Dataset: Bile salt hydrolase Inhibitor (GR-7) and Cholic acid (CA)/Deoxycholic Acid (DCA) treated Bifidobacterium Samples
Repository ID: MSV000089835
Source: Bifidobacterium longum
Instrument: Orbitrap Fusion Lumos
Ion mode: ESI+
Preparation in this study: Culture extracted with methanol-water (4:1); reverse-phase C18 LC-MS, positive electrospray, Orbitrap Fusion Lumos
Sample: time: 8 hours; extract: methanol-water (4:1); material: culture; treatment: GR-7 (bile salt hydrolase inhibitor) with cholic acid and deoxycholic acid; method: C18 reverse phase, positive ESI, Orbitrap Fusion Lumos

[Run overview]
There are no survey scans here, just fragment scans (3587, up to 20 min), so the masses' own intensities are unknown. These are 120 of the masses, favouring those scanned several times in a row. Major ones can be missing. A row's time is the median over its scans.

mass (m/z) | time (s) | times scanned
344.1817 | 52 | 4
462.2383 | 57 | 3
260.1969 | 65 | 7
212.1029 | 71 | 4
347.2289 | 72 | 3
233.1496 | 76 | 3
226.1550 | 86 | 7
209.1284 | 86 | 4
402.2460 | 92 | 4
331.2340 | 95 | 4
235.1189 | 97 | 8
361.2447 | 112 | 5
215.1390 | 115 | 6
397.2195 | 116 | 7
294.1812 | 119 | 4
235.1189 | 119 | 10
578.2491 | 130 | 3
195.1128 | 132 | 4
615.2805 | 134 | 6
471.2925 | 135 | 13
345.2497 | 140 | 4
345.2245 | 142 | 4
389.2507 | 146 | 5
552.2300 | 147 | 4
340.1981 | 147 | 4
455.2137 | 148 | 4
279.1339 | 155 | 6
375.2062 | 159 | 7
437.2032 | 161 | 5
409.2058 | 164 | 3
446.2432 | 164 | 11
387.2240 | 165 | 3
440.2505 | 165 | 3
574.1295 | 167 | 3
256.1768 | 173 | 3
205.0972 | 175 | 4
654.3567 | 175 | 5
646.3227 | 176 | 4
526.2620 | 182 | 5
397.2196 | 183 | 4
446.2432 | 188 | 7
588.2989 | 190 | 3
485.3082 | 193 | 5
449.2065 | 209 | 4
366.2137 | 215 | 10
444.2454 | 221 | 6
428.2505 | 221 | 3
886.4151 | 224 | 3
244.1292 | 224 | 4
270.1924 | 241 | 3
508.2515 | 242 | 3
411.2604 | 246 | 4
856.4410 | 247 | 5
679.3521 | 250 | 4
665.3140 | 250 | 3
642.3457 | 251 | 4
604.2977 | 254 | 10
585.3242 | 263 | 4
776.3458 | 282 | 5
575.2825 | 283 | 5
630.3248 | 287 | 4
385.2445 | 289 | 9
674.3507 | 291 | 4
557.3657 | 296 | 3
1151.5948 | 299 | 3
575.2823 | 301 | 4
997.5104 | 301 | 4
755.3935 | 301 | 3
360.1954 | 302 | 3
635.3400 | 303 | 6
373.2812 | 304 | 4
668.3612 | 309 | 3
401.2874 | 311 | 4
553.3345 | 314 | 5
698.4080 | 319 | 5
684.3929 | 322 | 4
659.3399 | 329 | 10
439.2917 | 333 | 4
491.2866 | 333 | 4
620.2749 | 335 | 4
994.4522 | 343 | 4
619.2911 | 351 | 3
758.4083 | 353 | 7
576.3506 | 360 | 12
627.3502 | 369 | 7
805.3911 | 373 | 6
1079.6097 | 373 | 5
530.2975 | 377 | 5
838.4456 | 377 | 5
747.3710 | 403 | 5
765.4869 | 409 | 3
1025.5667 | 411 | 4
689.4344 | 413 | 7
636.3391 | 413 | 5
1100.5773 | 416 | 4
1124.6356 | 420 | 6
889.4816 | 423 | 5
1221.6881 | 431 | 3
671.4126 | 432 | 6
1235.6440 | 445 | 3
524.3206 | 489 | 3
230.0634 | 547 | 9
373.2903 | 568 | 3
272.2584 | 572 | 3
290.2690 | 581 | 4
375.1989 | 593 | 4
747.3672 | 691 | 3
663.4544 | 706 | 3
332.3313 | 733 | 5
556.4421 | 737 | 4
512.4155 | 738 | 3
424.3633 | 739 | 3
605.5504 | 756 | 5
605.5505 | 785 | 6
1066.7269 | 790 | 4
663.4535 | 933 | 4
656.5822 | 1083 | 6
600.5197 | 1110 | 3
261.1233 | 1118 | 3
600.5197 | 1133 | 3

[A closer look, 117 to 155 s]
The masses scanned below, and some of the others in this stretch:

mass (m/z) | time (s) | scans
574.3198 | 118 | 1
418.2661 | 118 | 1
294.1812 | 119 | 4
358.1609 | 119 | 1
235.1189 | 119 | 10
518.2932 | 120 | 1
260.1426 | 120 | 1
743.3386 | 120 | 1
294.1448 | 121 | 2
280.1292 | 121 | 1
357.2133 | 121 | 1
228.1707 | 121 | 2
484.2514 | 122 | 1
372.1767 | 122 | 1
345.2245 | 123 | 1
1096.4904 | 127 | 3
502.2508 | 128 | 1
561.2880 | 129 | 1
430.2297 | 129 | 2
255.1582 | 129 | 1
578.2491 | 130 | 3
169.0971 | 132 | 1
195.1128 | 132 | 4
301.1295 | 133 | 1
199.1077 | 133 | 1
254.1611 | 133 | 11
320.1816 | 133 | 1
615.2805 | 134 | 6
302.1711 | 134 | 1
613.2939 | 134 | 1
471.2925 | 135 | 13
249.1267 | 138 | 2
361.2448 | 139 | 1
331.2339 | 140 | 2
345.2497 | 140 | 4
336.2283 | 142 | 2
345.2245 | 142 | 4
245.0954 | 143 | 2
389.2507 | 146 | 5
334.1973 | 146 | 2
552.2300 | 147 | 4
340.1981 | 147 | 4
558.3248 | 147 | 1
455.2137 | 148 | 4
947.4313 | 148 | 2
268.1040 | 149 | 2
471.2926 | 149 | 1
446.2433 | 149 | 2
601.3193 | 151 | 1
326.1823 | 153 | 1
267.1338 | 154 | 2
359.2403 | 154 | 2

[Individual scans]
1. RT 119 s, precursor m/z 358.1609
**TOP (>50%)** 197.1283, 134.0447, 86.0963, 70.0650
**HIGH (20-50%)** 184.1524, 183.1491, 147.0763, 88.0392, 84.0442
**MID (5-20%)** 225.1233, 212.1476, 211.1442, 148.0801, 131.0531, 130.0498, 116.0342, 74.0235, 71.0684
Ion C15H24N3O7+, likely [M+H]+ of C15H23N3O7; structure open.
Fragment ions:
- 70.0650 C4H8N+
- 74.0235 C2H4NO2+
- 84.0442 C4H6NO+
- 86.0963 C5H12N+
- 88.0392 C3H6NO2+
- 116.0342 C4H6NO3+
- 130.0498 C5H8NO3+
- 134.0447 C4H8NO4+
- 147.0763 C5H11N2O3+
- 183.1491 C10H19N2O+
- 197.1283 C10H17N2O2+
- 211.1442 C11H19N2O2+
- 225.1233 C11H17N2O3+

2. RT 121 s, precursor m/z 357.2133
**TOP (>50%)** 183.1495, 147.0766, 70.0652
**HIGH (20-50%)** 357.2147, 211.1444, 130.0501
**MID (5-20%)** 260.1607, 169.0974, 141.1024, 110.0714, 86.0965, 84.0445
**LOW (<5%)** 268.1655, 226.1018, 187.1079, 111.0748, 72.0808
Ion C16H29N4O5+, likely [M+H]+ of C16H28N4O5; structure open.
Fragment ions:
- 70.0652 C4H8N+
- 72.0808 C4H10N+
- 84.0445 C4H6NO+
- 86.0965 C5H12N+
- 110.0714 C5H8N3+
- 130.0501 C5H8NO3+
- 141.1024 C7H13N2O+
- 147.0766 C5H11N2O3+
- 169.0974 C8H13N2O2+
- 183.1495 C10H19N2O+
- 187.1079 C8H15N2O3+
- 211.1444 C11H19N2O2+
- 260.1607 C11H22N3O4+ (loss of C5H7NO)
- 268.1655 C13H22N3O3+ (loss of C3H7NO2)
- 357.2147 precursor
Structure candidates for C16H28N4O5 [M+H]+, most likely first:
- Leu-Pro-Gln, CC(C)CC(N)C(=O)N1CCCC1C(=O)NC(CCC(N)=O)C(=O)O (0.24)
- Ile-Pro-Gln, CCC(C)C(N)C(=O)N1CCCC1C(=O)NC(CCC(N)=O)C(=O)O (0.15)
- something else (0.61)

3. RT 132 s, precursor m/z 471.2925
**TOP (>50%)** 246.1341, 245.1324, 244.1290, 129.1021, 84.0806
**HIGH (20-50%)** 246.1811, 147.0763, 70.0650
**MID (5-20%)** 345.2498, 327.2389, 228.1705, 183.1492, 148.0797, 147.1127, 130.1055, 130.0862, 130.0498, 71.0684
Ion C21H39N6O6+, likely [M+H]+ of C21H38N6O6; structure open.
Fragment ions:
- 70.0650 C4H8N+
- 84.0806 C5H10N+
- 129.1021 C6H13N2O+
- 130.0498 C5H8NO3+
- 130.0862 C6H12NO2+
- 147.0763 C5H11N2O3+
- 147.1127 C6H15N2O2+
- 183.1492 C10H19N2O+
- 228.1705 C11H22N3O2+
- 244.1290 C10H18N3O4+
- 246.1811 C11H24N3O3+
- 327.2389 C16H31N4O3+
- 345.2498 C16H33N4O4+
Structure candidates for C21H38N6O6 [M+H]+, most likely first:
- CC(C)C(NC(=O)C(N)CCCCN)C(=O)N1CCCC1C(=O)NC(CCC(N)=O)C(=O)O (in silico) (0.15)
- something else (0.85)

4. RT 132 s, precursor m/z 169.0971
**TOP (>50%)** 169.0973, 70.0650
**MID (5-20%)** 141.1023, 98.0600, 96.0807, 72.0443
[M+H]+ of C8H12N2O2, probably Cyclo(-Ala-Pro), CC1N=C(O)C2CCCN2C1=O. Class: Carboxylic acids and derivatives.
Fragment ions:
- 70.0650 C4H8N+ pyrrolinium (proline/pyrrolidine immonium)
- 72.0443 C3H6NO+ (loss of C5H7NO)
- 96.0807 C6H10N+ (loss of C2H3NO2)
- 98.0600 C5H8NO+ (loss of C3H5NO)
- 141.1023 C7H13N2O+ (loss of CO)
- 169.0973 precursor
Structure candidates for C8H12N2O2 [M+H]+, most likely first:
- Cyclo(-Ala-Pro), CC1N=C(O)C2CCCN2C1=O (0.71)
- something else (0.29)

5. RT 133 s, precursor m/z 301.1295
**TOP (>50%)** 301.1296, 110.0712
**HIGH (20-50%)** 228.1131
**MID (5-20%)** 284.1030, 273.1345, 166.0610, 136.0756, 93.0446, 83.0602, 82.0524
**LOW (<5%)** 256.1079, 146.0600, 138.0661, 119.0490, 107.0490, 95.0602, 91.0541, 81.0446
Ion C15H17N4O3+, likely [M+H]+ of C15H16N4O3; structure open. Class: Carboxylic acids and derivatives.
Fragment ions:
- 81.0446 C4H5N2+
- 83.0602 C4H7N2+
- 91.0541 C7H7+
- 93.0446 C5H5N2+
- 95.0602 C5H7N2+
- 107.0490 C7H7O+
- 110.0712 C5H8N3+
- 119.0490 C8H7O+
- 136.0756 C8H10NO+
- 166.0610 C7H8N3O2+
- 228.1131 C13H14N3O+ (loss of C2H3NO2)
- 273.1345 C14H17N4O2+ (loss of CO)
- 284.1030 C15H14N3O3+ (loss of NH3)
- 301.1296 precursor
Structure candidates, most likely first:
- O=C1NC(Cc2cnc[nH]2)C(=O)NC1Cc1ccc(O)cc1 as [M+H]+ (in silico) (0.19)
- YH dipeptide, NC(Cc1ccc(O)cc1)C(=O)NC(Cc1cnc[nH]1)C(=O)O as [M+H-H2O]+ (0.05)
- something else (0.76)

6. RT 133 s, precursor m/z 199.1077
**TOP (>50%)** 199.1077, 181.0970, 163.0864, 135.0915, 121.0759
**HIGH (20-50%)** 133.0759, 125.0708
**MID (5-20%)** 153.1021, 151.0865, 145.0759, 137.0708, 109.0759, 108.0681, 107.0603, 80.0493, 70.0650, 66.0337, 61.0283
Ion C9H15N2O3+, likely [M+H]+ of C9H14N2O3; structure open. Class: Diazines.
Fragment ions:
- 61.0283 C2H5O2+
- 66.0337 C4H4N+
- 70.0650 C4H8N+
- 80.0493 C5H6N+
- 107.0603 C6H7N2+ (loss of C3H8O3)
- 108.0681 C6H8N2+•
- 109.0759 C6H9N2+ (loss of C3H6O3)
- 121.0759 C7H9N2+ (loss of C2H6O3)
- 125.0708 C6H9N2O+ (loss of C3H6O2)
- 133.0759 C8H9N2+
- 135.0915 C8H11N2+ (loss of CH2O2 + H2O)
- 137.0708 C7H9N2O+ (loss of C2H6O2)
- 145.0759 C9H9N2+ (loss of 3 H2O)
- 151.0865 C8H11N2O+ (loss of CH4O2)
- 153.1021 C8H13N2O+ (loss of CH2O2)
- 163.0864 C9H11N2O+ (loss of 2 H2O)
- 181.0970 C9H13N2O2+ (loss of H2O)
- 199.1077 precursor
Structure candidates for C9H14N2O3 [M+H]+, most likely first:
- 4-(6-methylpyrazin-2-yl)butane-1,2,3-triol, Cc1cncc(CC(O)C(O)CO)n1 (0.16)
- 2-Methyl-3-(2',3',4'-trihydroxybutyl)pyrazine, Cc1nccnc1CC(O)C(O)CO (0.13)
- something else (0.71)

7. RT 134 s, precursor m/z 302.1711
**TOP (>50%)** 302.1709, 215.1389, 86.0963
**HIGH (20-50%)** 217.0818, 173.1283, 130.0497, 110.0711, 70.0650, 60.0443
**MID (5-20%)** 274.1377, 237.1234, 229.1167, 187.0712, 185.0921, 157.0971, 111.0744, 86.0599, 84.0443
Ion formula C13H24N3O5+; adduct and structure open.
Fragment ions:
- 60.0443 C2H6NO+
- 70.0650 C4H8N+
- 84.0443 C4H6NO+
- 86.0599 C4H8NO+
- 86.0963 C5H12N+
- 110.0711 C5H8N3+
- 130.0497 C5H8NO3+
- 157.0971 C7H13N2O2+
- 173.1283 C8H17N2O2+
- 185.0921 C8H13N2O3+
- 187.0712 C7H11N2O4+
- 215.1389 C10H19N2O3+ (loss of C3H5NO2)
- 217.0818 C8H13N2O5+ (loss of C5H11N)
- 237.1234 C12H17N2O3+
- 302.1709 precursor

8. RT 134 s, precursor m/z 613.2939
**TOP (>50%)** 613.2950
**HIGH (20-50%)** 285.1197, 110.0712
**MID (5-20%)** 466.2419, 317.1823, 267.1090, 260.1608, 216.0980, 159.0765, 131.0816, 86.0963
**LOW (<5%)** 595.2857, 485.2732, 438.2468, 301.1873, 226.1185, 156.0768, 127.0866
Ion C25H41N8O10+, likely [M+H]+ of C25H40N8O10; structure open. Class: Polypeptides.
Fragment ions:
- 86.0963 C5H12N+
- 110.0712 C5H8N3+
- 127.0866 C6H11N2O+
- 131.0816 C5H11N2O2+
- 156.0768 C6H10N3O2+
- 159.0765 C6H11N2O3+
- 216.0980 C8H14N3O4+
- 226.1185 C10H16N3O3+
- 613.2950 precursor

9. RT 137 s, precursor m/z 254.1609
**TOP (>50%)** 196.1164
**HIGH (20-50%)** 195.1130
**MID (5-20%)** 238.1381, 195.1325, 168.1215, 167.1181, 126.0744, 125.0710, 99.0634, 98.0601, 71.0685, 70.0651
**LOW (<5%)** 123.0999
Ion formula probably C11H20N5O2+. Much of the strong signal is not assigned to this ion.

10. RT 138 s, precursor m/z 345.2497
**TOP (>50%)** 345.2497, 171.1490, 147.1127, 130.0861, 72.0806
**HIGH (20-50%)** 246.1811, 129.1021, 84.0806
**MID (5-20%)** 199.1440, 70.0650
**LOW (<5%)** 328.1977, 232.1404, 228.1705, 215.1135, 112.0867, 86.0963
[M+H]+ of C16H32N4O4; a weak lead is valylvalyllysine, CC(C)C(N)C(=O)NC(C(=O)NC(CCCCN)C(=O)O)C(C)C or something close to it. Class: Polypeptides.
Fragment ions:
- 70.0650 C4H8N+
- 72.0806 C4H10N+
- 84.0806 C5H10N+
- 129.1021 C6H13N2O+
- 130.0861 C6H12NO2+
- 147.1127 C6H15N2O2+
- 171.1490 C9H19N2O+
- 199.1440 C10H19N2O2+
- 246.1811 C11H24N3O3+ (loss of C5H9NO)
- 345.2497 precursor

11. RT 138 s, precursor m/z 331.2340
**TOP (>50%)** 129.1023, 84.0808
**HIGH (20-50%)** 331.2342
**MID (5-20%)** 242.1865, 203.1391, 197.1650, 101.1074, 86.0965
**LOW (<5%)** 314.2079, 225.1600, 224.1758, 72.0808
[M+H]+ of C15H30N4O4; a weak lead is Lys-Ala-Leu, CC(C)CC(NC(=O)C(C)NC(=O)C(N)CCCCN)C(=O)O or something close to it. Class: Polypeptides.
Fragment ions:
- 72.0808 C4H10N+
- 84.0808 C5H10N+
- 86.0965 C5H12N+
- 101.1074 C5H13N2+
- 129.1023 C6H13N2O+
- 197.1650 C11H21N2O+
- 203.1391 C9H19N2O3+
- 224.1758 C12H22N3O+
- 242.1865 C12H24N3O2+ (loss of C3H7NO2)
- 331.2342 precursor

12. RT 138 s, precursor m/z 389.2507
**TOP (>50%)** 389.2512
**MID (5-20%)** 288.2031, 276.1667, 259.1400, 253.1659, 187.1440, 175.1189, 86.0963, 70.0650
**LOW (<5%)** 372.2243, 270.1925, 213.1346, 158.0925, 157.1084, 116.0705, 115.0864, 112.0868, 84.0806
[M+H]+ of C16H32N6O5; a weak lead is Ile-Arg-Thr, CCC(C)C(N)C(=O)NC(CCCN=C(N)N)C(=O)NC(C(=O)O)C(C)O or something close to it.
Fragment ions:
- 70.0650 C4H8N+
- 84.0806 C5H10N+
- 86.0963 C5H12N+
- 112.0868 C5H10N3+
- 115.0864 C5H11N2O+
- 116.0705 C5H10NO2+
- 157.1084 C6H13N4O+
- 158.0925 C6H12N3O2+
- 175.1189 C6H15N4O2+
- 187.1440 C9H19N2O2+
- 213.1346 C9H17N4O2+
- 253.1659 C12H21N4O2+
- 259.1400 C10H19N4O4+
- 270.1925 C12H24N5O2+
- 276.1667 C10H22N5O4+
- 288.2031 C12H26N5O3+
- 372.2243 C16H30N5O5+ (loss of NH3)
- 389.2512 precursor
Structure candidates for C16H32N6O5 [M+H]+, most likely first:
- Ile-Arg-Thr, CCC(C)C(N)C(=O)NC(CCCN=C(N)N)C(=O)NC(C(=O)O)C(C)O (0.15)
- something else (0.85)

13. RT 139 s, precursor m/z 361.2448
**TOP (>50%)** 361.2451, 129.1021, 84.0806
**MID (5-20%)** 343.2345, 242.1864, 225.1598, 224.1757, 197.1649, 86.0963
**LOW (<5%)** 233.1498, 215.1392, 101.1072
[M+H]+ of C16H32N4O5; a weak lead is Leu-Lys-Thr, CC(C)CC(N)C(=O)NC(CCCCN)C(=O)NC(C(=O)O)C(C)O or something close to it. Class: Polypeptides.
Fragment ions:
- 84.0806 C5H10N+
- 86.0963 C5H12N+
- 101.1072 C5H13N2+
- 129.1021 C6H13N2O+
- 197.1649 C11H21N2O+
- 215.1392 C10H19N2O3+
- 224.1757 C12H22N3O+
- 225.1598 C12H21N2O2+
- 242.1864 C12H24N3O2+
- 343.2345 C16H31N4O4+ (loss of H2O)
- 361.2451 precursor

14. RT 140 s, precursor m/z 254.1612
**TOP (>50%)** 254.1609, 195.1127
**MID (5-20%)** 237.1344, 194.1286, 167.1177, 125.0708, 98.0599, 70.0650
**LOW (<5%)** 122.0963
[M+H]+ of C11H19N5O2; a weak lead is Verpacamide A, NC(N)=NCCCC1NC(=O)C2CCCN2C1=O or something close to it. Class: Carboxylic acids and derivatives.
Fragment ions:
- 70.0650 C4H8N+
- 98.0599 C5H8NO+
- 122.0963 C8H12N+
- 125.0708 C6H9N2O+
- 167.1177 C9H15N2O+ (loss of C2H5N3O)
- 194.1286 C10H16N3O+ (loss of CH4N2O)
- 195.1127 C10H15N2O2+ (loss of CH5N3)
- 237.1344 C11H17N4O2+ (loss of NH3)
- 254.1609 precursor

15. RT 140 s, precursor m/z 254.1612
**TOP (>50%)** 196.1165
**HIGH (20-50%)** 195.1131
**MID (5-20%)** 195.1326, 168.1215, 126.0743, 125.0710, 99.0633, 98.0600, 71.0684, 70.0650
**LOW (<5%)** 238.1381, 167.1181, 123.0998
Ion formula probably C11H20N5O2+. Much of the strong signal is not assigned to this ion.

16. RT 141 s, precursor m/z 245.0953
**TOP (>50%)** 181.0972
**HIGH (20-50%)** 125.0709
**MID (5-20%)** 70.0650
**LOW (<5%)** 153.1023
[M+H]+ of C10H16N2O3S; a weak lead is Cyclo(L-Pro-OMet), C[S+]([O-])CCC1NC(=O)C2CCCN2C1=O or something close to it. Class: Carboxylic acids and derivatives.
Fragment ions:
- 70.0650 C4H8N+
- 125.0709 C6H9N2O+
- 153.1023 C8H13N2O+ (loss of C2H4O2S)
- 181.0972 C9H13N2O2+ (loss of CH4OS)

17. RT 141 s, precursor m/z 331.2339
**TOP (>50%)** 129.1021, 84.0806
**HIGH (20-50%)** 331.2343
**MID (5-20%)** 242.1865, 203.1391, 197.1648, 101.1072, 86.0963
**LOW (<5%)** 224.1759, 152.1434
[M+H]+ of C15H30N4O4; a weak lead is Lys-Ala-Leu, CC(C)CC(NC(=O)C(C)NC(=O)C(N)CCCCN)C(=O)O or something close to it. Class: Polypeptides.
Fragment ions:
- 84.0806 C5H10N+
- 86.0963 C5H12N+
- 101.1072 C5H13N2+
- 129.1021 C6H13N2O+
- 197.1648 C11H21N2O+
- 203.1391 C9H19N2O3+
- 224.1759 C12H22N3O+
- 242.1865 C12H24N3O2+ (loss of C3H7NO2)
- 331.2343 precursor

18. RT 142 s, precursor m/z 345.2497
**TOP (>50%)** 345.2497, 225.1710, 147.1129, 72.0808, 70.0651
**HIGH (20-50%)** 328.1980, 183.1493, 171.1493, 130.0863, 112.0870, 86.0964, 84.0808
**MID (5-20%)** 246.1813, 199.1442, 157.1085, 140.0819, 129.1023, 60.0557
[M+H]+ of C16H32N4O4; a weak lead is valylvalyllysine, CC(C)C(N)C(=O)NC(C(=O)NC(CCCCN)C(=O)O)C(C)C or something close to it. Class: Polypeptides.
Fragment ions:
- 70.0651 C4H8N+
- 72.0808 C4H10N+
- 84.0808 C5H10N+
- 86.0964 C5H12N+
- 112.0870 C5H10N3+
- 129.1023 C6H13N2O+
- 130.0863 C6H12NO2+
- 140.0819 C6H10N3O+
- 147.1129 C6H15N2O2+
- 157.1085 C6H13N4O+
- 171.1493 C9H19N2O+
- 183.1493 C10H19N2O+
- 199.1442 C10H19N2O2+
- 225.1710 C11H21N4O+
- 246.1813 C11H24N3O3+ (loss of C5H9NO)
- 345.2497 precursor

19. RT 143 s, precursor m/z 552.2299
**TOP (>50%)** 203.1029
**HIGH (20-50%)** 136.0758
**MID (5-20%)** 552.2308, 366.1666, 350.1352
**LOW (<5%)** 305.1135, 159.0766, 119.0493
[M+H]+ of C24H33N5O10; a weak lead is CC(NC(=O)C(N)CC(=O)O)C(=O)NC(Cc1ccc(O)cc1)C(=O)N1CCCC1C(=O)NC(CO)C(=O)O or something close to it. Class: Polypeptides.
Fragment ions:
- 136.0758 C8H10NO+
- 159.0766 C6H11N2O3+
- 203.1029 C8H15N2O4+
- 305.1135 C15H17N2O5+
- 350.1352 C16H20N3O6+
- 552.2308 precursor

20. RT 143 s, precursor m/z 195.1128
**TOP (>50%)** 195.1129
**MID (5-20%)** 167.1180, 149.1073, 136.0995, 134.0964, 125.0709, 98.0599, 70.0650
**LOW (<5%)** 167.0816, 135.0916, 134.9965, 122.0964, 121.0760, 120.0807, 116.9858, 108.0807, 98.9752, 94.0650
Ion C10H15N2O2+, likely [M+H]+ of C10H14N2O2; structure open.
Fragment ions:
- 70.0650 C4H8N+
- 94.0650 C6H8N+
- 98.0599 C5H8NO+ (loss of C5H7NO)
- 108.0807 C7H10N+ (loss of C3H5NO2)
- 120.0807 C8H10N+ (loss of C2H5NO2)
- 121.0760 C7H9N2+ (loss of C3H6O2)
- 122.0964 C8H12N+ (loss of C2H3NO2)
- 125.0709 C6H9N2O+ (loss of C4H6O)
- 134.0964 C9H12N+ (loss of CH3NO2)
- 135.0916 C8H11N2+ (loss of C2H4O2)
- 136.0995 C8H12N2+•
- 149.1073 C9H13N2+ (loss of CH2O2)
- 167.0816 C8H11N2O2+ (loss of C2H4)
- 167.1180 C9H15N2O+ (loss of CO)
- 195.1129 precursor
Structure candidates for C10H14N2O2 [M+H]+, most likely first:
- O=C1C2CCCN2C(=O)C2CCCN12 (0.39)
- something else (0.61)

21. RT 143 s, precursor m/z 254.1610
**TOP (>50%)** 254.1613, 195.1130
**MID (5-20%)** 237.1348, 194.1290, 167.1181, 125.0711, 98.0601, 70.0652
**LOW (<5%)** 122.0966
[M+H]+ of C11H19N5O2; a weak lead is Verpacamide A, NC(N)=NCCCC1NC(=O)C2CCCN2C1=O or something close to it. Class: Carboxylic acids and derivatives.
Fragment ions:
- 70.0652 C4H8N+
- 98.0601 C5H8NO+
- 125.0711 C6H9N2O+
- 167.1181 C9H15N2O+ (loss of C2H5N3O)
- 194.1290 C10H16N3O+ (loss of CH4N2O)
- 195.1130 C10H15N2O2+ (loss of CH5N3)
- 237.1348 C11H17N4O2+ (loss of NH3)
- 254.1613 precursor

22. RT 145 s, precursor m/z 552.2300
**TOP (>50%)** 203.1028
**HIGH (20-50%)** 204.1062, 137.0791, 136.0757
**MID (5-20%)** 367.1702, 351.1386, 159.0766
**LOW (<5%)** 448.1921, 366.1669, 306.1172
[M+H]+ of C24H33N5O10; a weak lead is CC(NC(=O)C(N)CC(=O)O)C(=O)NC(Cc1ccc(O)cc1)C(=O)N1CCCC1C(=O)NC(CO)C(=O)O or something close to it.
Fragment ions:
- 136.0757 C8H10NO+
- 159.0766 C6H11N2O3+
- 203.1028 C8H15N2O4+
- 351.1386 C13H23N2O9+
- 367.1702 C14H27N2O9+

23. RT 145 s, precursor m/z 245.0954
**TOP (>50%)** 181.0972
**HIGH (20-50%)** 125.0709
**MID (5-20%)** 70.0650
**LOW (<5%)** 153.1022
[M+H]+ of C10H16N2O3S; a weak lead is Cyclo(L-Pro-OMet), C[S+]([O-])CCC1NC(=O)C2CCCN2C1=O or something close to it. Class: Carboxylic acids and derivatives.
Fragment ions:
- 70.0650 C4H8N+
- 125.0709 C6H9N2O+
- 153.1022 C8H13N2O+ (loss of C2H4O2S)
- 181.0972 C9H13N2O2+ (loss of CH4OS)

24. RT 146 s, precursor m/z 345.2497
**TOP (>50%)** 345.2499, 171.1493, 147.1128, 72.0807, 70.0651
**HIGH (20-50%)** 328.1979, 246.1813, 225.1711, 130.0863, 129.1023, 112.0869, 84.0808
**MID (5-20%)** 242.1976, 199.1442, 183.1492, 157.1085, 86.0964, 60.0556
[M+H]+ of C16H32N4O4; a weak lead is valylvalyllysine, CC(C)C(N)C(=O)NC(C(=O)NC(CCCCN)C(=O)O)C(C)C or something close to it.
Fragment ions:
- 70.0651 C4H8N+
- 72.0807 C4H10N+
- 84.0808 C5H10N+
- 86.0964 C5H12N+
- 112.0869 C5H10N3+
- 129.1023 C6H13N2O+
- 130.0863 C6H12NO2+
- 147.1128 C6H15N2O2+
- 157.1085 C6H13N4O+
- 171.1493 C9H19N2O+
- 183.1492 C10H19N2O+
- 199.1442 C10H19N2O2+
- 225.1711 C11H21N4O+
- 246.1813 C11H24N3O3+ (loss of C5H9NO)
- 345.2499 precursor

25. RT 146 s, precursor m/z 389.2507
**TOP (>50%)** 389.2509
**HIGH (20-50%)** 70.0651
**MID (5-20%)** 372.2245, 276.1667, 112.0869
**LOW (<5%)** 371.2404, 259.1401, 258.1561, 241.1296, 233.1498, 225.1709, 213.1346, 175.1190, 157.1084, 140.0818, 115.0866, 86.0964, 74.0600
[M+H]+ of C16H32N6O5; a weak lead is Arg-Thr-Ile, CCC(C)C(NC(=O)C(NC(=O)C(N)CCCN=C(N)N)C(C)O)C(=O)O or something close to it.
Fragment ions:
- 70.0651 C4H8N+
- 74.0600 C3H8NO+
- 86.0964 C5H12N+
- 112.0869 C5H10N3+
- 115.0866 C5H11N2O+
- 140.0818 C6H10N3O+
- 157.1084 C6H13N4O+
- 175.1190 C6H15N4O2+
- 213.1346 C9H17N4O2+
- 225.1709 C11H21N4O+
- 233.1498 C10H21N2O4+
- 241.1296 C10H17N4O3+
- 258.1561 C10H20N5O3+
- 259.1401 C10H19N4O4+
- 276.1667 C10H22N5O4+
- 371.2404 C16H31N6O4+ (loss of H2O)
- 372.2245 C16H30N5O5+ (loss of NH3)
- 389.2509 precursor

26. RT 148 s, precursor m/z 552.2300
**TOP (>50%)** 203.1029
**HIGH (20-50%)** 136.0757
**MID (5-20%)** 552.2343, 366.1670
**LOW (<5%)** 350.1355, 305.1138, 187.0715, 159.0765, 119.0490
[M+H]+ of C24H33N5O10; a weak lead is CC(NC(=O)C(N)CC(=O)O)C(=O)NC(Cc1ccc(O)cc1)C(=O)N1CCCC1C(=O)NC(CO)C(=O)O or something close to it. Class: Polypeptides.
Fragment ions:
- 136.0757 C8H10NO+
- 159.0765 C6H11N2O3+
- 203.1029 C8H15N2O4+
- 305.1138 C15H17N2O5+
- 366.1670 C19H26O7+•
- 552.2343 precursor

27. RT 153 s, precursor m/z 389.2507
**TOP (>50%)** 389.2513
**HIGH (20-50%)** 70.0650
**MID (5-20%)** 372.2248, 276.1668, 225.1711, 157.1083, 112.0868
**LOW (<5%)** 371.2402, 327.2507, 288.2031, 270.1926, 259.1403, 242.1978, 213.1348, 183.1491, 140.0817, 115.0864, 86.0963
[M+H]+ of C16H32N6O5; a weak lead is Arg-Thr-Ile, CCC(C)C(NC(=O)C(NC(=O)C(N)CCCN=C(N)N)C(C)O)C(=O)O or something close to it. Class: Polypeptides.
Fragment ions:
- 70.0650 C4H8N+
- 86.0963 C5H12N+
- 112.0868 C5H10N3+
- 115.0864 C5H11N2O+
- 140.0817 C6H10N3O+
- 157.1083 C6H13N4O+
- 183.1491 C10H19N2O+
- 213.1348 C9H17N4O2+
- 225.1711 C11H21N4O+
- 242.1978 C11H24N5O+
- 259.1403 C10H19N4O4+
- 270.1926 C12H24N5O2+
- 276.1668 C10H22N5O4+
- 288.2031 C12H26N5O3+
- 327.2507 C15H31N6O2+ (loss of CH2O3)
- 371.2402 C16H31N6O4+ (loss of H2O)
- 372.2248 C16H30N5O5+ (loss of NH3)
- 389.2513 precursor

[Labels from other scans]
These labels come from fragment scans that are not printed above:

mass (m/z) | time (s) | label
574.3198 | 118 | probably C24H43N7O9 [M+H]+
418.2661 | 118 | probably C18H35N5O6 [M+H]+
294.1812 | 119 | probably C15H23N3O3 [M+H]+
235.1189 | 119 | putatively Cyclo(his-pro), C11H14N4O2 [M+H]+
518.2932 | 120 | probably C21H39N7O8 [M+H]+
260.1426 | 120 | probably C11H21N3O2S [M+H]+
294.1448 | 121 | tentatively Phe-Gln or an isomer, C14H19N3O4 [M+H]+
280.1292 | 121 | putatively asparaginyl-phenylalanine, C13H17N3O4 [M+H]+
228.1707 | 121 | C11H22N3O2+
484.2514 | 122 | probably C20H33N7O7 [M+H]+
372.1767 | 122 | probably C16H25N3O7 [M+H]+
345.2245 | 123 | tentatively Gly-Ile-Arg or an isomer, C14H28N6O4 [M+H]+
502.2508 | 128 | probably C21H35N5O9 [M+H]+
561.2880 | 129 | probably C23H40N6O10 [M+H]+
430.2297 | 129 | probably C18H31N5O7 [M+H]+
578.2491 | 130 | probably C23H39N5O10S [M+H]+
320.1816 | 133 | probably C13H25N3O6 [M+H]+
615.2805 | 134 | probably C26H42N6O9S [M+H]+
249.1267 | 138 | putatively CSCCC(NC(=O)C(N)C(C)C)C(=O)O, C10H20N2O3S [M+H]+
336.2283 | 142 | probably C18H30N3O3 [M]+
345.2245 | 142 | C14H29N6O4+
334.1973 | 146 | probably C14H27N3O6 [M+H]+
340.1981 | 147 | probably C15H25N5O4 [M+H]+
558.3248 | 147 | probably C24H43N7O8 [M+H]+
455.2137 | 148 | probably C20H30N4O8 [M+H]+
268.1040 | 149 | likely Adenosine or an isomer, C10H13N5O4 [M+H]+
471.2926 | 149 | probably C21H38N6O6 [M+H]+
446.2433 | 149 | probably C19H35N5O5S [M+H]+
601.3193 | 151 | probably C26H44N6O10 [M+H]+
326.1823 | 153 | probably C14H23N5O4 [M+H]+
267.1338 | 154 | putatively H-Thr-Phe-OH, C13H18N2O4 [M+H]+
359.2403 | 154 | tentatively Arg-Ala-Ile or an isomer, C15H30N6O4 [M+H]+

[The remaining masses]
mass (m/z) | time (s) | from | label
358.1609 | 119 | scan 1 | probably C15H23N3O7 [M+H]+
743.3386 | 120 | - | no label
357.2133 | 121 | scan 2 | probably C16H28N4O5 [M+H]+
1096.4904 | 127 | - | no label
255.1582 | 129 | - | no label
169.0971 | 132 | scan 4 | likely Cyclo(-Ala-Pro), C8H12N2O2 [M+H]+
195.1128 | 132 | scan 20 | probably C10H14N2O2 [M+H]+
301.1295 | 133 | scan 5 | probably C15H16N4O3 [M+H]+
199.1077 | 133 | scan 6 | probably C9H14N2O3 [M+H]+
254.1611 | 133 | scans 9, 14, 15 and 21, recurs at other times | tentatively Verpacamide A or an isomer, C11H19N5O2 [M+H]+ (perhaps background, or a peak's tail)
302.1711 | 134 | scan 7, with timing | probably [M+H-H2O]+ of the molecule that gives 320.1816 (C13H25N3O6)
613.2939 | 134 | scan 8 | probably C25H40N8O10 [M+H]+
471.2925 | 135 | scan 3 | probably C21H38N6O6 [M+H]+
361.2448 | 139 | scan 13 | tentatively Leu-Lys-Thr or an isomer, C16H32N4O5 [M+H]+
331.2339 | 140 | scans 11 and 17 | tentatively Lys-Ala-Leu or an isomer, C15H30N4O4 [M+H]+
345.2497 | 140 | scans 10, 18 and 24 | tentatively valylvalyllysine or an isomer, C16H32N4O4 [M+H]+
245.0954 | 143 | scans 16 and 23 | tentatively Cyclo(L-Pro-OMet) or an isomer, C10H16N2O3S [M+H]+
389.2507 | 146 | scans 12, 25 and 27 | tentatively Ile-Arg-Thr or an isomer, C16H32N6O5 [M+H]+
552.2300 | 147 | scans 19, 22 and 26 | tentatively CC(NC(=O)C(N)CC(=O)O)C(=O)NC(Cc1ccc(O)cc1)C(=O)N1CCCC1C(=O)NC(CO)C(=O)O or an isomer, C24H33N5O10 [M+H]+
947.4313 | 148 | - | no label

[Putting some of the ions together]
- At 133 s, 2 masses probably come from one molecule, C13H25N3O6: 320.1816 [M+H]+ and 302.1711 [M+H-H2O]+.